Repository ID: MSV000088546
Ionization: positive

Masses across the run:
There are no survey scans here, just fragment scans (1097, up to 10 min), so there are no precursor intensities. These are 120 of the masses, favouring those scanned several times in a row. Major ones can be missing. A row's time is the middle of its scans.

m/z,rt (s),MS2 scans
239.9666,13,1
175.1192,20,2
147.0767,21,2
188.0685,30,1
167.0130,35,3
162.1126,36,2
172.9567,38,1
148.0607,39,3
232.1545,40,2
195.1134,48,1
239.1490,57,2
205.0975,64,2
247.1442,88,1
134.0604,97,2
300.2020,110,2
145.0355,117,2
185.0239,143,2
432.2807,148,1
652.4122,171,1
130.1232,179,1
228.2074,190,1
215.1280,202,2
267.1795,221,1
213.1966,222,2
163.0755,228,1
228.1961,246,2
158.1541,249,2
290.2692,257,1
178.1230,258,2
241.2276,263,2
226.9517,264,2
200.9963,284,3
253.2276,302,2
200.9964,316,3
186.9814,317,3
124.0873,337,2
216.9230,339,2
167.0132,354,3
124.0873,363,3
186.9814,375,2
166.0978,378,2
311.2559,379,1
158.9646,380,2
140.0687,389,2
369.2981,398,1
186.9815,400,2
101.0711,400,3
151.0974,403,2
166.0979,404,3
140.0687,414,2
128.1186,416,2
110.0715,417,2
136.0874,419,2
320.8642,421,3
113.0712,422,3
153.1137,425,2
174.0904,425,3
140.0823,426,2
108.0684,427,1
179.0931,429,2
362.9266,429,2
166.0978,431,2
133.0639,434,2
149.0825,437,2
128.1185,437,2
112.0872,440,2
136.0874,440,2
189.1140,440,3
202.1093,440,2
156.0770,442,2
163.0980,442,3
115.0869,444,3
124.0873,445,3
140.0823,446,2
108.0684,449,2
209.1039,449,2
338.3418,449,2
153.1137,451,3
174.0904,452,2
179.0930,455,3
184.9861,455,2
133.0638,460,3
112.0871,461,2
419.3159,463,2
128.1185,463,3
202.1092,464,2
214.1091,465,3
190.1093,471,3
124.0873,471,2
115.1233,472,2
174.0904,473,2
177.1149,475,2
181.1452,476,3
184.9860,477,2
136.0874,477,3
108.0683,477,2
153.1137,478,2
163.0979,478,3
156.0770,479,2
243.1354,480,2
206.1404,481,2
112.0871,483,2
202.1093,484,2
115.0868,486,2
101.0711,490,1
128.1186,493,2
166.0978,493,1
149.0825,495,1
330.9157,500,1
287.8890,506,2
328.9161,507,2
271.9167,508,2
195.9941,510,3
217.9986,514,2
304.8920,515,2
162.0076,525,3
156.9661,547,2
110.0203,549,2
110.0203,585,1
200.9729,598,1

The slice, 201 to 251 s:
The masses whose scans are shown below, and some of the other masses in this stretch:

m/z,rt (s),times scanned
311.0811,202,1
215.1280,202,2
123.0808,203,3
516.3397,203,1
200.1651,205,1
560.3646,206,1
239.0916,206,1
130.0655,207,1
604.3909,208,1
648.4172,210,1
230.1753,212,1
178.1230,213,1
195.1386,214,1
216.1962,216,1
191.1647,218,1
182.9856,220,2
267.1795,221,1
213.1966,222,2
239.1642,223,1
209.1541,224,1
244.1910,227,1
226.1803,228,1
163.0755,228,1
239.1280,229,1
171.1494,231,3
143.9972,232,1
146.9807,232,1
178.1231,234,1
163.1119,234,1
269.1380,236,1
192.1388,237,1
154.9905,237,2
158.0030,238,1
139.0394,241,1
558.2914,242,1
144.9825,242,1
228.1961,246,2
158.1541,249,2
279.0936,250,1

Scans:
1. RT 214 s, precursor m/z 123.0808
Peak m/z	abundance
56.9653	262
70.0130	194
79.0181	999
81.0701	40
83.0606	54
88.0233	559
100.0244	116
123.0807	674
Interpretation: Ion C8H11O+, likely [M+H]+ of C8H10O; structure open.

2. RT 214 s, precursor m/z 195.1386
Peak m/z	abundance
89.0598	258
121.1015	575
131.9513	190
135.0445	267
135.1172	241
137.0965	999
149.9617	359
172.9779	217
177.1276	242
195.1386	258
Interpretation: Ion C12H19O2+, likely [M+H]+ of C12H18O2; structure open.
Peaks:
195.1386 precursor
177.1276 C12H17O+ loss of H2O
137.0965 C9H13O+ loss of C3H6O
135.1172 C10H15+ loss of C2H4O2
121.1015 C9H13+ loss of C3H6O2

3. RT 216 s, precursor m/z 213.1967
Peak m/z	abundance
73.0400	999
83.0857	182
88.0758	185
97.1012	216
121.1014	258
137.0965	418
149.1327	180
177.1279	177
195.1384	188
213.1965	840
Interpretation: Ion C12H25N2O+, likely [M+H]+ of C12H24N2O; structure open.
Peaks:
213.1965 precursor
149.1327 C11H17+
121.1014 C9H13+
97.1012 C7H13+
88.0758 C4H10NO+
83.0857 C6H11+
73.0400 C2H5N2O+

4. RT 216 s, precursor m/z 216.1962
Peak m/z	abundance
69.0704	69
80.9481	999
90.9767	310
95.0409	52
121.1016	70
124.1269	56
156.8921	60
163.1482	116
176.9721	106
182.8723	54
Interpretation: Composition C12H26NO2+; not identified further. This scan alone may not settle the call. Some main peaks are unassigned, so the spectrum may be mixed.

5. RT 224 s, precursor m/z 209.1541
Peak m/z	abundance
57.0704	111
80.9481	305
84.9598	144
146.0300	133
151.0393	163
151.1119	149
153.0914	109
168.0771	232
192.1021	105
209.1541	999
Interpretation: Composition C13H21O2+; not identified further. This scan alone may not settle the call.

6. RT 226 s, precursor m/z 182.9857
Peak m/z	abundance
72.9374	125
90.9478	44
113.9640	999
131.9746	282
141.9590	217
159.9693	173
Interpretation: Likely inorganic or metal-containing ion.

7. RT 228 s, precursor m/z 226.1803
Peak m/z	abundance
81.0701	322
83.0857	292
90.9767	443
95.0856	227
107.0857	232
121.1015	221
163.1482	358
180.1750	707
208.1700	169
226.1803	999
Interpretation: Ion formula probably C13H24NO2+.
Peaks:
226.1803 precursor
208.1700 C13H22NO+ loss of H2O
180.1750 C12H22N+ loss of CH2O2
163.1482 C12H19+ loss of CH5NO2
121.1015 C9H13+
107.0857 C8H11+
95.0856 C7H11+
83.0857 C6H11+
81.0701 C6H9+

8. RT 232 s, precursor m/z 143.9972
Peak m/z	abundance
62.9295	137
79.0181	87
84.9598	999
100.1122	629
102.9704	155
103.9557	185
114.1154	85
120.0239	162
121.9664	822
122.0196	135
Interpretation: By mass alone: 79.0181 C5H3O+.

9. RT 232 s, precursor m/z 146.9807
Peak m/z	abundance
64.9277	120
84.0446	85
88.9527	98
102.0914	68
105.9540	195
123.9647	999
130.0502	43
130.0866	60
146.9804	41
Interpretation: Likely inorganic or metal-containing ion.

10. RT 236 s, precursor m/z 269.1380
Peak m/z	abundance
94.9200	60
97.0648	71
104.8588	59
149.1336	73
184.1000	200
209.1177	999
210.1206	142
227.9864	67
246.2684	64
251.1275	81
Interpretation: Ion C14H21O5+, likely [M+H]+ of C14H20O5; structure open.
Chance of each structure for C14H20O5 [M+H]+:
CCCCCc1oc(CCC(=O)O)c(C(=O)O)c1C, p=0.51
not listed, p=0.49
Peaks:
251.1275 C14H19O4+ loss of H2O
209.1177 C12H17O3+ loss of C2H4O2
149.1336 C11H17+
97.0648 C6H9O+

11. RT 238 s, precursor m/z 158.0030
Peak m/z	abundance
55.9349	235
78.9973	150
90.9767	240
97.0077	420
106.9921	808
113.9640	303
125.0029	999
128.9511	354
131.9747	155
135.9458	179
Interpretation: Likely inorganic or metal-containing ion. This scan alone may not settle the call.

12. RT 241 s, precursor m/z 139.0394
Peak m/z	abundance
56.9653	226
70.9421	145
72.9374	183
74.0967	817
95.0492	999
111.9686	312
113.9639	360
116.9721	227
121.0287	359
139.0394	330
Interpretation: Ion C7H7O3+, likely [M+H]+ of C7H6O3; structure open.

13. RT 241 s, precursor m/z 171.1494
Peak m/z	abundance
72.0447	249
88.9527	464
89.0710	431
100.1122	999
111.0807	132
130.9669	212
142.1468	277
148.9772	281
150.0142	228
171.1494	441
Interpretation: Ion C9H19N2O+, likely [M+H]+ of C9H18N2O; structure open.
Chance of each structure for C9H18N2O [M+H]+:
3-Cyclohexyl-1,1-dimethylurea, CN(C)C(=O)NC1CCCCC1, p=0.31
1-Cyclohexyl-3-ethylurea, CCNC(=O)NC1CCCCC1, p=0.04
not listed, p=0.65
Peaks:
171.1494 precursor
111.0807 C7H11O+ loss of C2H8N2
100.1122 C6H14N+ loss of C3H5NO
89.0710 C3H9N2O+ loss of C6H10
72.0447 C3H6NO+ loss of C6H13N

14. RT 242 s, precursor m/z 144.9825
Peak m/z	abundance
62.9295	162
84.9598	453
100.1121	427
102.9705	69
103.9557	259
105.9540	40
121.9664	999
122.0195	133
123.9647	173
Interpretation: Likely inorganic or metal-containing ion.

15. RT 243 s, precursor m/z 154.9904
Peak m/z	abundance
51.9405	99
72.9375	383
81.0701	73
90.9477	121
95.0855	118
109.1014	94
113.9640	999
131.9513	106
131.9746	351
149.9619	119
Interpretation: Likely inorganic or metal-containing ion.

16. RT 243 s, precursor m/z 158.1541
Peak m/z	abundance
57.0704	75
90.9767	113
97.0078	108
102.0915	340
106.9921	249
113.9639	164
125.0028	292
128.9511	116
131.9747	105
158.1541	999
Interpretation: Composition C9H20NO+; not identified further.

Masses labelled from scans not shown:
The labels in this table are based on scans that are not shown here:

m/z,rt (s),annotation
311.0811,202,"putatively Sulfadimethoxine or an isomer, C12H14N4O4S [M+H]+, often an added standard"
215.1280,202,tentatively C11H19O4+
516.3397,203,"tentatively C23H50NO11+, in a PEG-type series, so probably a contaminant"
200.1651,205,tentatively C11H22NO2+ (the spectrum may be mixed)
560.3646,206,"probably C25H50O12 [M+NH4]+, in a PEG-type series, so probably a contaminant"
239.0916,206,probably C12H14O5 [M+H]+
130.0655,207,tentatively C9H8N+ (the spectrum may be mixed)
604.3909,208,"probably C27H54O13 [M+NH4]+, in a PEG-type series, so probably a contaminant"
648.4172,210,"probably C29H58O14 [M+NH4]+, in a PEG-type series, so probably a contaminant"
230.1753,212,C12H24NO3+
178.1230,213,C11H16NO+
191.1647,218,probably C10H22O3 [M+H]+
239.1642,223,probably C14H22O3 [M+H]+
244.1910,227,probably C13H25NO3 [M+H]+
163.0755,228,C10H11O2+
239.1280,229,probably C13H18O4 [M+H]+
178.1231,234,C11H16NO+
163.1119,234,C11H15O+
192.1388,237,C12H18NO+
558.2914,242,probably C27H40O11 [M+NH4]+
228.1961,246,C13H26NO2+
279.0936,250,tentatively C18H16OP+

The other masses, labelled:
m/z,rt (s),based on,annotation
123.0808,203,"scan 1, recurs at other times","probably C8H10O [M+H]+ (perhaps background, or a peak's tail)"
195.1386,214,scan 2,probably C12H18O2 [M+H]+
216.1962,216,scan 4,probably C12H26NO2+ (the spectrum may be mixed)
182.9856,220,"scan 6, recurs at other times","probably an inorganic or metal-containing ion (perhaps background, or a peak's tail)"
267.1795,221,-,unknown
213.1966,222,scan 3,probably C12H24N2O [M+H]+
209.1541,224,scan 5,probably C13H21O2+
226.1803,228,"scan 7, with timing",probably [M+H-H2O]+ of the molecule that gives 244.1910 (C13H25NO3)
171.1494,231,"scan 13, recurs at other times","probably C9H18N2O [M+H]+ (perhaps background, or a peak's tail)"
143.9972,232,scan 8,unknown
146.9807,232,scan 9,probably an inorganic or metal-containing ion
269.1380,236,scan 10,probably C14H20O5 [M+H]+
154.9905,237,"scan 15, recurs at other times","probably an inorganic or metal-containing ion (perhaps background, or a peak's tail)"
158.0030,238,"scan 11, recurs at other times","probably an inorganic or metal-containing ion (perhaps background, or a peak's tail)"
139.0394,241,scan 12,probably C7H6O3 [M+H]+
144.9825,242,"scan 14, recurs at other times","probably an inorganic or metal-containing ion (perhaps background, or a peak's tail)"
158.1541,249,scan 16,probably C9H20NO+

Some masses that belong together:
- At 227 s, 2 masses probably come from one molecule, C13H25NO3: 244.1910 [M+H]+ and 226.1803 [M+H-H2O]+.